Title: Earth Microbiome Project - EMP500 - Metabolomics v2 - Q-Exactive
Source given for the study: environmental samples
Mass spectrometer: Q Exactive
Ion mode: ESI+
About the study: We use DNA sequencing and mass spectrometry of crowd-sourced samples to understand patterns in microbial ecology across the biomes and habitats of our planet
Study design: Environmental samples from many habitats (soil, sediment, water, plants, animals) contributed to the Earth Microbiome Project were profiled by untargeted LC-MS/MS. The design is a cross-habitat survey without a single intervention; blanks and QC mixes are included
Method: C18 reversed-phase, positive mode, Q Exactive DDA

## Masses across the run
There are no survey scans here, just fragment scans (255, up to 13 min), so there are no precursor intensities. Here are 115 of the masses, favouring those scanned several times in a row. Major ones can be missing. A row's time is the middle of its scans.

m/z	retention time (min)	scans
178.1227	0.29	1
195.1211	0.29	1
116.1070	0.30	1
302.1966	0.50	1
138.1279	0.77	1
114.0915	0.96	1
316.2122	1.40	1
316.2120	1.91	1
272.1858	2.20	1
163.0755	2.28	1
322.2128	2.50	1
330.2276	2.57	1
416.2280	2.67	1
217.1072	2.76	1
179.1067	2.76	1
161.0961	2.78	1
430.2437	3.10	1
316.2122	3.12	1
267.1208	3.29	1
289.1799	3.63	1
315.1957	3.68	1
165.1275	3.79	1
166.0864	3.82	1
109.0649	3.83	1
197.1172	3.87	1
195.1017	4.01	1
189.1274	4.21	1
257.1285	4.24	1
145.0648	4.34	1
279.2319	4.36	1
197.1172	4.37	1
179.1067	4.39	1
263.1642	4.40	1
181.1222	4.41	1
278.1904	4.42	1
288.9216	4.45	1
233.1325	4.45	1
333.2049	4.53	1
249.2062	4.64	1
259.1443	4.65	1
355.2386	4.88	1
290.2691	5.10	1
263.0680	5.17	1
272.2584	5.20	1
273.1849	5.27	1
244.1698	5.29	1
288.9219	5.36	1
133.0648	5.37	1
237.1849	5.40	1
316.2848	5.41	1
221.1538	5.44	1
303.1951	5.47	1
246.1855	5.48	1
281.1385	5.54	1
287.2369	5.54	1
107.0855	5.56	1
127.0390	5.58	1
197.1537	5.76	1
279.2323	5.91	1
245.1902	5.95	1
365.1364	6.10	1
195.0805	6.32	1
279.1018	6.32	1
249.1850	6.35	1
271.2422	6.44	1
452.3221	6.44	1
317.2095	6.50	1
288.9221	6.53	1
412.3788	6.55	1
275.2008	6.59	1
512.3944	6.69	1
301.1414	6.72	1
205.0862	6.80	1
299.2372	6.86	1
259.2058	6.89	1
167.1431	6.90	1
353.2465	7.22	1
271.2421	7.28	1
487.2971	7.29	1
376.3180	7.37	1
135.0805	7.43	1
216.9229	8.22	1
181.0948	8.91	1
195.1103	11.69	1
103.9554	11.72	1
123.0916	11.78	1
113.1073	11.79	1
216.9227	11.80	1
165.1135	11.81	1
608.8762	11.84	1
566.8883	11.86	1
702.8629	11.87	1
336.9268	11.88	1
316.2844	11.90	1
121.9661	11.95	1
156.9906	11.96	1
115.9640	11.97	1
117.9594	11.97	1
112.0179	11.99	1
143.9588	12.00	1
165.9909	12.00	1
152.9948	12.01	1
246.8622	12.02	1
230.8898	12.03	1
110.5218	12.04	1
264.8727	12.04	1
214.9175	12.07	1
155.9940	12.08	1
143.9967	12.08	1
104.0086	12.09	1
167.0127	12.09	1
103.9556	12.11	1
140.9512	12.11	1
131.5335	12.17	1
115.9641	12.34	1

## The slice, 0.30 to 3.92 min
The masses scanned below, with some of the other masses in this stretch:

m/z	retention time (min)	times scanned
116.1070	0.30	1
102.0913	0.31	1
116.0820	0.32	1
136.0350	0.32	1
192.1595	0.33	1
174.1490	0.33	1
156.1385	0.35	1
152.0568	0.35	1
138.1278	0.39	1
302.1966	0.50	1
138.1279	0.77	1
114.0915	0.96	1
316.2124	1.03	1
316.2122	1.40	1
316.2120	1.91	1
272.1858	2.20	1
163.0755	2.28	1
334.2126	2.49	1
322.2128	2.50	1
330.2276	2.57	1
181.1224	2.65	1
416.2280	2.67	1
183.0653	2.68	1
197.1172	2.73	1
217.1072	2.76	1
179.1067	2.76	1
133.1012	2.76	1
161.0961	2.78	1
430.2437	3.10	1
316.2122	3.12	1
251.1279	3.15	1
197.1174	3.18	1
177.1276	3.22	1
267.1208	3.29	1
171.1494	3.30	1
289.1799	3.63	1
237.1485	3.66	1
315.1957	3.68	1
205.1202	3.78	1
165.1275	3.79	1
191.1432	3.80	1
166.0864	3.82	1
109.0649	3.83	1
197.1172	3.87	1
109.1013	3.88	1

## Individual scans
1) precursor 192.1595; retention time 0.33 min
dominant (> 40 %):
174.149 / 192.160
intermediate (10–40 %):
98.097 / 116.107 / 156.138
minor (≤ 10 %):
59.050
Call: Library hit: Triisopropanolamine; C9H21NO3; [M+H]+; CC(O)CN(CC(C)O)CC(C)O.
Fragment ions: m/z 59.050 C3H7O+ (C6H15NO2 lost) | m/z 98.097 C6H12N+ | m/z 116.107 C6H14NO+ (C3H8O2 lost) | m/z 156.138 C9H18NO+ (2 H2O lost) | m/z 174.149 C9H20NO2+ (H2O lost) | m/z 192.160 precursor

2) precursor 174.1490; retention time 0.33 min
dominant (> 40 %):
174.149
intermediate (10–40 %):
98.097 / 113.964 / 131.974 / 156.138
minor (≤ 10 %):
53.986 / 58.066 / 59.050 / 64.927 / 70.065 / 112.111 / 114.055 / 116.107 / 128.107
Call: Elutes with scan 1, and the two masses fit one molecule, C9H21NO3, as [M+H]+ there and [M+H-H2O]+ here. That would make the ion C9H20NO2+.
Fragment ions: m/z 58.066 C3H8N+ (C6H12O2 lost) | m/z 59.050 C3H7O+ (C6H13NO lost) | m/z 70.065 C4H8N+ (C5H12O2 lost) | m/z 98.097 C6H12N+ (C3H8O2 lost) | m/z 112.111 C7H14N+ (C2H6O2 lost) | m/z 116.107 C6H14NO+ (C3H6O lost) | m/z 128.107 C7H14NO+ (C2H6O lost) | m/z 156.138 C9H18NO+ (H2O lost) | m/z 174.149 precursor

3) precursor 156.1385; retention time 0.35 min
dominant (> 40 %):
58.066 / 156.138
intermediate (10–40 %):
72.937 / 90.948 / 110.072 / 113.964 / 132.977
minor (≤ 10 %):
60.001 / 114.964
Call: Ion formula C9H18NO+; adduct and structure open. (p = 1.00). Likely class: Piperidines. Possibly formed in the source.
Fragment ions: m/z 58.066 C3H8N+ (C6H10O lost) | m/z 156.138 precursor

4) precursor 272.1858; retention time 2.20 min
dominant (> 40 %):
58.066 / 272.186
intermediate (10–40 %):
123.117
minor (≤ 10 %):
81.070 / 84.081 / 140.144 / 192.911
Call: Likely formula C14H25NO4 ([M+H]+, ion C14H26NO4+). (p = 0.98). Likely class: Fatty Acyls.
Fragment ions: m/z 58.066 C3H8N+ | m/z 81.070 C6H9+ (C8H17NO4 lost) | m/z 84.081 C5H10N+ (C9H16O4 lost) | m/z 123.117 C9H15+ (C5H11NO4 lost) | m/z 140.144 C9H18N+ (C5H8O4 lost) | m/z 272.186 precursor
Ranked candidates for C14H25NO4 [M+H]+: COC(=O)CCC(=O)OC1CC(C)(C)NC(C)(C)C1: 0.25 | CC1(C)CC(OC(=O)CCCC(=O)O)CC(C)(C)N1: 0.23 | CC(CC(=O)OC1CC(C)(C)NC(C)(C)C1)C(=O)O: 0.04 | none of these: 0.48

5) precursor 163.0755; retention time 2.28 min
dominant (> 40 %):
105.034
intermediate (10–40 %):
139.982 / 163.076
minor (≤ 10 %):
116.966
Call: Ion formula C10H11O2+; adduct and structure open. (p = 1.00).
Fragment ions: m/z 105.034 C7H5O+ (C3H6O lost) | m/z 163.076 precursor
Ranked candidates for C10H10O2 [M+H]+: Allyl benzoate, C=CCOC(=O)c1ccccc1: 0.30 | Benzoylacetone, CC(=O)CC(=O)c1ccccc1: 0.17 | none of these: 0.53

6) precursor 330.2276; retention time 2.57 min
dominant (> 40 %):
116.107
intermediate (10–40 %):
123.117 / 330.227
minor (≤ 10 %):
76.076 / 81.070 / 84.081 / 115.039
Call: Likely formula C17H31NO5 ([M+H]+, ion C17H32NO5+). (p = 0.96). Likely class: Fatty Acyls.
Fragment ions: m/z 76.076 C3H10NO+ | m/z 81.070 C6H9+ | m/z 84.081 C5H10N+ | m/z 115.039 C5H7O3+ | m/z 116.107 C6H14NO+ | m/z 123.117 C9H15+ | m/z 330.227 precursor
Ranked candidates for C17H31NO5 [M+H]+: COCCN1C(C)(C)CC(OC(=O)CCCC(=O)O)CC1(C)C (in silico): 0.09 | COCCN1C(C)(C)CC(OC(=O)CCC(=O)OC)CC1(C)C (in silico): 0.06 | none of these: 0.85

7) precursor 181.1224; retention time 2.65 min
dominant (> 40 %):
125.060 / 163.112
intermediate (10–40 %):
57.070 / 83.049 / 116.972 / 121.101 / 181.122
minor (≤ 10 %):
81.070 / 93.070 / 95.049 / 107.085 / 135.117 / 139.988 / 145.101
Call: Likely formula C11H16O2 ([M+H]+, ion C11H17O2+). (p = 0.95).
Fragment ions: m/z 57.070 C4H9+ (C7H8O2 lost) | m/z 81.070 C6H9+ (C5H8O2 lost) | m/z 83.049 C5H7O+ (C6H10O lost) | m/z 93.070 C7H9+ (C4H8O2 lost) | m/z 95.049 C6H7O+ (C5H10O lost) | m/z 107.085 C8H11+ (C3H6O2 lost) | m/z 121.101 C9H13+ (C2H4O2 lost) | m/z 125.060 C7H9O2+ (C4H8 lost) | m/z 135.117 C10H15+ (CH2O2 lost) | m/z 145.101 C11H13+ (2 H2O lost) | m/z 163.112 C11H15O+ (H2O lost) | m/z 181.122 precursor
Ranked candidates for C11H16O2 [M+H]+: 3-methyl-1-(7-oxabicyclo[2.2.1]heptan-2-yl)but-2-en-1-one, CC(C)=CC(=O)C1CC2CCC1O2: 0.06 | 2,2-dimethyl-5,6,7,8-tetrahydro-3H-chromen-4-one, CC1(C)CC(=O)C2=C(CCCC2)O1: 0.06 | CC(C)=CC(=O)CC1CCCC1=O (in silico): 0.03 | none of these: 0.85

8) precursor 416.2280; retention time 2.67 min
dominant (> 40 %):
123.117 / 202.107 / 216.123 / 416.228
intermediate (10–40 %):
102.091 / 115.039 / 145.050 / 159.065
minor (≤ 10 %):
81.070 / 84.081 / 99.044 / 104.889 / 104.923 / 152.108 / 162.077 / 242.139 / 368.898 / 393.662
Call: Ion formula C20H34NO8+; adduct and structure open. (p = 0.96).
Fragment ions: m/z 81.070 C6H9+ | m/z 84.081 C5H10N+ | m/z 99.044 C5H7O2+ | m/z 102.091 C5H12NO+ | m/z 115.039 C5H7O3+ | m/z 123.117 C9H15+ | m/z 145.050 C6H9O4+ | m/z 159.065 C7H11O4+ | m/z 162.077 C6H12NO4+ | m/z 202.107 C9H16NO4+ | m/z 216.123 C10H18NO4+ | m/z 242.139 C12H20NO4+ (C8H14O4 lost) | m/z 416.228 precursor

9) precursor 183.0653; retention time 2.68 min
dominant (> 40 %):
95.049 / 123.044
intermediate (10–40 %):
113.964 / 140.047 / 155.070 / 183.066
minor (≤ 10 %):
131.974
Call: Level 2: Syringaldehyde | C9H10O4 | [M+H]+ | COc1cc(C=O)cc(OC)c1O. Compound class: Benzenoids > Phenols.
Fragment ions: m/z 95.049 C6H7O+ (C3H4O3 lost) | m/z 123.044 C7H7O2+ (C2H4O2 lost) | m/z 140.047 C7H8O3+• | m/z 155.070 C8H11O3+ (CO lost) | m/z 183.066 precursor

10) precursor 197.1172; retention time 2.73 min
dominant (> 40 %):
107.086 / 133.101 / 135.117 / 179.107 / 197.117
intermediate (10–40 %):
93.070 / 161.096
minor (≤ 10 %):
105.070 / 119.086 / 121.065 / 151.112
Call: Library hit: Loliolide; C11H16O3; [M+H]+; CC1(C)CC(O)CC2(C)OC(=O)C=C12. Regioisomers cannot be ruled out by MS2. Class: Benzofurans.
Fragment ions: m/z 93.070 C7H9+ (C4H8O3 lost) | m/z 105.070 C8H9+ (C3H8O3 lost) | m/z 107.086 C8H11+ (C3H6O3 lost) | m/z 119.086 C9H11+ (C2H6O3 lost) | m/z 121.065 C8H9O+ (C3H8O2 lost) | m/z 133.101 C10H13+ (CH2O2 + H2O lost) | m/z 135.117 C10H15+ (CH2O3 lost) | m/z 151.112 C10H15O+ (CH2O2 lost) | m/z 161.096 C11H13O+ (2 H2O lost) | m/z 179.107 C11H15O2+ (H2O lost) | m/z 197.117 precursor

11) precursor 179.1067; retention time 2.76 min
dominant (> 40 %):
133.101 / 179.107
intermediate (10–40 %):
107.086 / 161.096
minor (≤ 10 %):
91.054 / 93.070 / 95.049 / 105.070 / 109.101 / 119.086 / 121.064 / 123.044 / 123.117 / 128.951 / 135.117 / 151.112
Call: Elutes with scan 10, and together they fit one molecule, C11H16O3, as [M+H]+ there and [M+H-H2O]+ here. So this ion is probably C11H15O2+.
Fragment ions: m/z 91.054 C7H7+ (C4H8O2 lost) | m/z 93.070 C7H9+ (C4H6O2 lost) | m/z 95.049 C6H7O+ (C5H8O lost) | m/z 105.070 C8H9+ (C3H6O2 lost) | m/z 107.086 C8H11+ (C3H4O2 lost) | m/z 109.101 C8H13+ (C3H2O2 lost) | m/z 119.086 C9H11+ (C2H4O2 lost) | m/z 121.064 C8H9O+ (C3H6O lost) | m/z 123.044 C7H7O2+ (C4H8 lost) | m/z 123.117 C9H15+ (C2O2 lost) | m/z 133.101 C10H13+ (CH2O2 lost) | m/z 135.117 C10H15+ (CO2 lost) | m/z 151.112 C10H15O+ (CO lost) | m/z 161.096 C11H13O+ (H2O lost) | m/z 179.107 precursor

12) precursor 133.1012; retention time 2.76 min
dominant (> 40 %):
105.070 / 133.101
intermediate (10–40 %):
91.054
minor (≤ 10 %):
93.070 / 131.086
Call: Ion formula C10H13+; adduct and structure open. (p = 1.00).
Fragment ions: m/z 91.054 C7H7+ (C3H6 lost) | m/z 93.070 C7H9+ (C3H4 lost) | m/z 105.070 C8H9+ (C2H4 lost) | m/z 133.101 precursor

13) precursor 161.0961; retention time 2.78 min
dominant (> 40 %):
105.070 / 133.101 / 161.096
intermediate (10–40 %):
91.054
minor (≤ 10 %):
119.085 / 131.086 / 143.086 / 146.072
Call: Elutes with scan 10, and the two masses fit one molecule, C11H16O3, as [M+H]+ there and [M+H-2H2O]+ here. The ion is then C11H13O+.
Fragment ions: m/z 91.054 C7H7+ (C4H6O lost) | m/z 105.070 C8H9+ (C3H4O lost) | m/z 119.085 C9H11+ (C2H2O lost) | m/z 131.086 C10H11+ (CH2O lost) | m/z 133.101 C10H13+ (CO lost) | m/z 143.086 C11H11+ (H2O lost) | m/z 161.096 precursor

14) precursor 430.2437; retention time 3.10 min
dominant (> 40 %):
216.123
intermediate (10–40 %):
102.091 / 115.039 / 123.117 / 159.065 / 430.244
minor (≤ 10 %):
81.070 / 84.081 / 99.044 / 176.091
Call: Ion formula C21H36NO8+; adduct and structure open. (p = 0.99). Likely class: Carboxylic acids and derivatives.
Fragment ions: m/z 81.070 C6H9+ | m/z 84.081 C5H10N+ | m/z 99.044 C5H7O2+ | m/z 102.091 C5H12NO+ | m/z 115.039 C5H7O3+ | m/z 123.117 C9H15+ | m/z 159.065 C7H11O4+ | m/z 176.091 C7H14NO4+ | m/z 216.123 C10H18NO4+ | m/z 430.244 precursor

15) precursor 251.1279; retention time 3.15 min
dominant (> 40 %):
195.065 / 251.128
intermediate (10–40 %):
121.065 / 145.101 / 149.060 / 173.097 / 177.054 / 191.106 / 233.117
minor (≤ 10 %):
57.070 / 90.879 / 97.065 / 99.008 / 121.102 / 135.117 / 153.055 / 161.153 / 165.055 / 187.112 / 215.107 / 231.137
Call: Likely formula C14H18O4 ([M+H]+, ion C14H19O4+). (p = 0.85).
Fragment ions: m/z 57.070 C4H9+ (C10H10O4 lost) | m/z 97.065 C6H9O+ (C8H10O3 lost) | m/z 99.008 C4H3O3+ (C10H16O lost) | m/z 121.065 C8H9O+ (C6H10O3 lost) | m/z 121.102 C9H13+ (C5H6O4 lost) | m/z 135.117 C10H15+ (C4H4O4 lost) | m/z 145.101 C11H13+ (C3H6O4 lost) | m/z 149.060 C9H9O2+ (C5H10O2 lost) | m/z 153.055 C8H9O3+ (C6H10O lost) | m/z 165.055 C9H9O3+ (C5H10O lost) | m/z 173.097 C12H13O+ (C2H6O3 lost) | m/z 177.054 C10H9O3+ (C4H10O lost) | m/z 187.112 C13H15O+ (CH2O2 + H2O lost) | m/z 191.106 C12H15O2+ (C2H4O2 lost) | m/z 195.065 C10H11O4+ (C4H8 lost) | m/z 215.107 C14H15O2+ (2 H2O lost) | m/z 233.117 C14H17O3+ (H2O lost) | m/z 251.128 precursor

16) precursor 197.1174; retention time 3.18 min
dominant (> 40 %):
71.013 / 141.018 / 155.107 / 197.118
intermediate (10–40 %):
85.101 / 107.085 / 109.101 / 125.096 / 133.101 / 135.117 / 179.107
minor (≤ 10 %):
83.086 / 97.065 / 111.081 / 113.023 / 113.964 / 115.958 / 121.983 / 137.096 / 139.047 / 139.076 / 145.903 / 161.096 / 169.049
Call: Ion formula C11H17O3+; adduct and structure open. (p = 0.93).
Fragment ions: m/z 71.013 C3H3O2+ (C8H14O lost) | m/z 83.086 C6H11+ (C5H6O3 lost) | m/z 85.101 C6H13+ (C5H4O3 lost) | m/z 97.065 C6H9O+ (C5H8O2 lost) | m/z 107.085 C8H11+ (C3H6O3 lost) | m/z 109.101 C8H13+ (C3H4O3 lost) | m/z 111.081 C7H11O+ (C4H6O2 lost) | m/z 113.023 C5H5O3+ (C6H12 lost) | m/z 125.096 C8H13O+ (C3H4O2 lost) | m/z 133.101 C10H13+ (CH2O2 + H2O lost) | m/z 135.117 C10H15+ (CH2O3 lost) | m/z 137.096 C9H13O+ (C2H4O2 lost) | m/z 139.076 C8H11O2+ (C3H6O lost) | m/z 155.107 C9H15O2+ (C2H2O lost) | m/z 161.096 C11H13O+ (2 H2O lost) | m/z 179.107 C11H15O2+ (H2O lost) | m/z 197.118 precursor
Ranked candidates for C11H16O3 [M+H]+: Loliolide, CC1(C)CC(O)CC2(C)OC(=O)C=C12: 0.15 | none of these: 0.85

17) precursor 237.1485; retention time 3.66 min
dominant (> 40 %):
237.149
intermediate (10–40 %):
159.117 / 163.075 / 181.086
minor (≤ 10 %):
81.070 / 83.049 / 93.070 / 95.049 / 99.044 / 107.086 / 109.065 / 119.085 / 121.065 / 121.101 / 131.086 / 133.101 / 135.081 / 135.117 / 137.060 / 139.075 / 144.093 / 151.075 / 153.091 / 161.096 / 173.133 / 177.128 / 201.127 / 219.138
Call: Ion formula C14H21O3+; adduct and structure open. (p = 1.00).
Fragment ions: m/z 81.070 C6H9+ (C8H12O3 lost) | m/z 83.049 C5H7O+ (C9H14O2 lost) | m/z 93.070 C7H9+ (C7H12O3 lost) | m/z 95.049 C6H7O+ (C8H14O2 lost) | m/z 99.044 C5H7O2+ (C9H14O lost) | m/z 107.086 C8H11+ (C6H10O3 lost) | m/z 109.065 C7H9O+ (C7H12O2 lost) | m/z 119.085 C9H11+ (C5H10O3 lost) | m/z 121.065 C8H9O+ (C6H12O2 lost) | m/z 121.101 C9H13+ (C5H8O3 lost) | m/z 131.086 C10H11+ (C4H10O3 lost) | m/z 133.101 C10H13+ (C4H8O3 lost) | m/z 135.081 C9H11O+ (C5H10O2 lost) | m/z 135.117 C10H15+ (C4H6O3 lost) | m/z 137.060 C8H9O2+ (C6H12O lost) | m/z 139.075 C8H11O2+ (C6H10O lost) | m/z 151.075 C9H11O2+ (C5H10O lost) | m/z 153.091 C9H13O2+ (C5H8O lost) | m/z 159.117 C12H15+ (C2H6O3 lost) | m/z 161.096 C11H13O+ (C3H8O2 lost) | m/z 163.075 C10H11O2+ (C4H10O lost) | m/z 173.133 C13H17+ (CH2O2 + H2O lost) | m/z 177.128 C12H17O+ (C2H4O2 lost) | m/z 181.086 C10H13O3+ (C4H8 lost) | m/z 201.127 C14H17O+ (2 H2O lost) | m/z 219.138 C14H19O2+ (H2O lost) | m/z 237.149 precursor

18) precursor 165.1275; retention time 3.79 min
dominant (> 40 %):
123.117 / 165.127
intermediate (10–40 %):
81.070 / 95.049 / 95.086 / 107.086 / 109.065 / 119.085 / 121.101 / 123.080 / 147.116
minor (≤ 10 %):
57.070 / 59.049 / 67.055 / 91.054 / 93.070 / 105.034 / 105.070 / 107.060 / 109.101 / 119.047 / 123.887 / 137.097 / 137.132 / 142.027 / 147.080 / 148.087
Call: Likely formula C11H16O ([M+H]+, ion C11H17O+). (p = 0.76). Likely class: Organooxygen compounds.
Fragment ions: m/z 57.070 C4H9+ (C7H8O lost) | m/z 59.049 C3H7O+ (C8H10 lost) | m/z 67.055 C5H7+ (C6H10O lost) | m/z 81.070 C6H9+ (C5H8O lost) | m/z 91.054 C7H7+ (C4H10O lost) | m/z 93.070 C7H9+ (C4H8O lost) | m/z 95.049 C6H7O+ (C5H10 lost) | m/z 95.086 C7H11+ (C4H6O lost) | m/z 105.070 C8H9+ (C3H8O lost) | m/z 107.086 C8H11+ (C3H6O lost) | m/z 109.065 C7H9O+ (C4H8 lost) | m/z 109.101 C8H13+ (C3H4O lost) | m/z 119.085 C9H11+ (C2H6O lost) | m/z 121.101 C9H13+ (C2H4O lost) | m/z 123.080 C8H11O+ (C3H6 lost) | m/z 123.117 C9H15+ (C2H2O lost) | m/z 137.097 C9H13O+ (C2H4 lost) | m/z 137.132 C10H17+ (CO lost) | m/z 147.116 C11H15+ (H2O lost) | m/z 165.127 precursor
Ranked candidates for C11H16O [M+H]+: bicyclo[5.3.1]undec-7-en-2-one, O=C1CCCCC2=CCCC1C2: 0.10 | none of these: 0.90

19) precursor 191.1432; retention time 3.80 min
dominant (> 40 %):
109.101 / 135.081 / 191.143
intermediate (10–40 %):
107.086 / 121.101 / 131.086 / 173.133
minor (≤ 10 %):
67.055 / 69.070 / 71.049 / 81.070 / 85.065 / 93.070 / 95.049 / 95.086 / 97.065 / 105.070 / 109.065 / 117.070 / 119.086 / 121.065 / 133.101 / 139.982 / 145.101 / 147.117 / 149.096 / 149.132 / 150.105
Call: Ion formula C13H19O+; adduct and structure open. (p = 1.00).
Fragment ions: m/z 67.055 C5H7+ (C8H12O lost) | m/z 69.070 C5H9+ (C8H10O lost) | m/z 71.049 C4H7O+ (C9H12 lost) | m/z 81.070 C6H9+ (C7H10O lost) | m/z 85.065 C5H9O+ (C8H10 lost) | m/z 93.070 C7H9+ (C6H10O lost) | m/z 95.049 C6H7O+ (C7H12 lost) | m/z 95.086 C7H11+ (C6H8O lost) | m/z 97.065 C6H9O+ (C7H10 lost) | m/z 105.070 C8H9+ (C5H10O lost) | m/z 107.086 C8H11+ (C5H8O lost) | m/z 109.065 C7H9O+ (C6H10 lost) | m/z 109.101 C8H13+ (C5H6O lost) | m/z 117.070 C9H9+ (C4H10O lost) | m/z 119.086 C9H11+ (C4H8O lost) | m/z 121.065 C8H9O+ (C5H10 lost) | m/z 121.101 C9H13+ (C4H6O lost) | m/z 131.086 C10H11+ (C3H8O lost) | m/z 133.101 C10H13+ (C3H6O lost) | m/z 135.081 C9H11O+ (C4H8 lost) | m/z 145.101 C11H13+ (C2H6O lost) | m/z 147.117 C11H15+ (C2H4O lost) | m/z 149.096 C10H13O+ (C3H6 lost) | m/z 149.132 C11H17+ (C2H2O lost) | m/z 173.133 C13H17+ (H2O lost) | m/z 191.143 precursor
Ranked candidates for C13H18O [M+H]+: 4-(2,6,6-trimethylcyclohex-2-en-1-ylidene)but-3-en-2-one, CC(=O)C=C=C1C(C)=CCCC1(C)C: 0.23 | 4-(6,6-dimethyl-2-bicyclo[3.1.1]hept-2-enyl)but-3-en-2-one, CC(=O)C=CC1=CCC2CC1C2(C)C: 0.08 | none of these: 0.69

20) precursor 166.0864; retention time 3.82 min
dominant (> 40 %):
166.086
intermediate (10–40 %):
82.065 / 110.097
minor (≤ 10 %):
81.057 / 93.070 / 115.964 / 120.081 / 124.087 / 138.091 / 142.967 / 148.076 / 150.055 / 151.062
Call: Ion formula C9H12NO2+; adduct and structure open. (p = 1.00).
Fragment ions: m/z 82.065 C5H8N+ (C4H4O2 lost) | m/z 93.070 C7H9+ (C2H3NO2 lost) | m/z 110.097 C7H12N+ (C2O2 lost) | m/z 120.081 C8H10N+ (CH2O2 lost) | m/z 138.091 C8H12NO+ (CO lost) | m/z 148.076 C9H10NO+ (H2O lost) | m/z 150.055 C8H8NO2+ (CH4 lost) | m/z 166.086 precursor

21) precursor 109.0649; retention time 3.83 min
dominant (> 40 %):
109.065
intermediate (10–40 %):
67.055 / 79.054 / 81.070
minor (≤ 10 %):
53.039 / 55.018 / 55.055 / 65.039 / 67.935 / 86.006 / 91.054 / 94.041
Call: Ion formula C7H9O+; adduct and structure open. (p = 1.00).
Fragment ions: m/z 53.039 C4H5+ (C3H4O lost) | m/z 55.018 C3H3O+ (C4H6 lost) | m/z 55.055 C4H7+ (C3H2O lost) | m/z 65.039 C5H5+ (C2H4O lost) | m/z 67.055 C5H7+ (C2H2O lost) | m/z 79.054 C6H7+ (CH2O lost) | m/z 81.070 C6H9+ (CO lost) | m/z 91.054 C7H7+ (H2O lost) | m/z 109.065 precursor

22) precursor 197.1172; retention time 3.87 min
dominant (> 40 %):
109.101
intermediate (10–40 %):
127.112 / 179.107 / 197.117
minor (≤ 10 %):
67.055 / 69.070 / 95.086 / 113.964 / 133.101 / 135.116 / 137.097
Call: Ion formula C11H17O3+; adduct and structure open. (p = 1.00).
Fragment ions: m/z 67.055 C5H7+ (C6H10O3 lost) | m/z 69.070 C5H9+ (C6H8O3 lost) | m/z 95.086 C7H11+ (C4H6O3 lost) | m/z 109.101 C8H13+ (C3H4O3 lost) | m/z 127.112 C8H15O+ (C3H2O2 lost) | m/z 133.101 C10H13+ (CH2O2 + H2O lost) | m/z 135.116 C10H15+ (CH2O3 lost) | m/z 137.097 C9H13O+ (C2H4O2 lost) | m/z 179.107 C11H15O2+ (H2O lost) | m/z 197.117 precursor

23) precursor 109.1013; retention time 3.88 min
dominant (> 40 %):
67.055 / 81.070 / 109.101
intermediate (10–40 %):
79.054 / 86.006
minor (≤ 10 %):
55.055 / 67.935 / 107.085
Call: Ion formula C8H13+; adduct and structure open. (p = 1.00).
Fragment ions: m/z 55.055 C4H7+ (C4H6 lost) | m/z 67.055 C5H7+ (C3H6 lost) | m/z 79.054 C6H7+ (C2H6 lost) | m/z 81.070 C6H9+ (C2H4 lost) | m/z 109.101 precursor

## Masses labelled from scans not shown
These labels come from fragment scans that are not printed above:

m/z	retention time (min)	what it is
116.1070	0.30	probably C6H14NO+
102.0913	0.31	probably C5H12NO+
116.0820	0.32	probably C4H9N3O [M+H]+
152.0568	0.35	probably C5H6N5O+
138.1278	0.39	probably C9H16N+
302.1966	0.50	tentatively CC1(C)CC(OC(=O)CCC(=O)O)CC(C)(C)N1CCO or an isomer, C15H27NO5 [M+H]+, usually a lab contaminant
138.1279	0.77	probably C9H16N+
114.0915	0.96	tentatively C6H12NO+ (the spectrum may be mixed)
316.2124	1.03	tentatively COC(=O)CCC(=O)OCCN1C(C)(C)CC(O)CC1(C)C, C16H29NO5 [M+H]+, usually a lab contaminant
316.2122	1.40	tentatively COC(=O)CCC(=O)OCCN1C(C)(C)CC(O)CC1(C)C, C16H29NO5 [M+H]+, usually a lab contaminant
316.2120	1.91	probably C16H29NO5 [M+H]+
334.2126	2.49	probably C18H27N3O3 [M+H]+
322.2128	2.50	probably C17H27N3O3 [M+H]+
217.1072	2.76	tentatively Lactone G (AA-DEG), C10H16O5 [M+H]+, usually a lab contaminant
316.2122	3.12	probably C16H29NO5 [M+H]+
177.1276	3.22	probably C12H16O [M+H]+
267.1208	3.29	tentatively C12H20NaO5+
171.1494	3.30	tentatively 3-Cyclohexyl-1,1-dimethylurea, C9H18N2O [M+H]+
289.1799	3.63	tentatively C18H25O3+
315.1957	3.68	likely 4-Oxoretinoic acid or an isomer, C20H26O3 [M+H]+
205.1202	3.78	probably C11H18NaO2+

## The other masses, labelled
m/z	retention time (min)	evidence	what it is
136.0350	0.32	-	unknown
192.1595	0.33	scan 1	putatively Triisopropanolamine, C9H21NO3 [M+H]+, usually a lab contaminant
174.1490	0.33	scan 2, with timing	probably [M+H-H2O]+ of the molecule that gives 192.1595 (putatively Triisopropanolamine), usually a lab contaminant
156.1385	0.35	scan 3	C9H18NO+
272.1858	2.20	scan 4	probably C14H25NO4 [M+H]+
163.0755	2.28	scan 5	C10H11O2+
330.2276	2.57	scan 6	probably C17H31NO5 [M+H]+
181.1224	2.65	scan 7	probably C11H16O2 [M+H]+
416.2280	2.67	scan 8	C20H34NO8+
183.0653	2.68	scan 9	putatively Syringaldehyde, C9H10O4 [M+H]+
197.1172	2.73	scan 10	putatively Loliolide, C11H16O3 [M+H]+
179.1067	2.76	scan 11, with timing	probably [M+H-H2O]+ of the molecule that gives 197.1172 (putatively Loliolide)
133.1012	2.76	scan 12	C10H13+
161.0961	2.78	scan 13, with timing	probably [M+H-2H2O]+ of the molecule that gives 197.1172 (putatively Loliolide)
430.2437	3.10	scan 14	C21H36NO8+
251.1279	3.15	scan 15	probably C14H18O4 [M+H]+
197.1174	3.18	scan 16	C11H17O3+
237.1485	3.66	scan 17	C14H21O3+
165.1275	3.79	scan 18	probably C11H16O [M+H]+
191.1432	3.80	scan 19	C13H19O+
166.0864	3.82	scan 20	C9H12NO2+
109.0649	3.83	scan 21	C7H9O+
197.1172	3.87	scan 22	C11H17O3+
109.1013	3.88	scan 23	C8H13+

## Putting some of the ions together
- At 0.33 min, 2 masses probably come from one molecule, putatively Triisopropanolamine (C9H21NO3), usually a lab contaminant: 192.1595 [M+H]+ and 174.1490 [M+H-H2O]+.
- At 2.73 min, 3 masses probably come from one molecule, putatively Loliolide (C11H16O3): 197.1172 [M+H]+, 179.1067 [M+H-H2O]+ and 161.0961 [M+H-2H2O]+.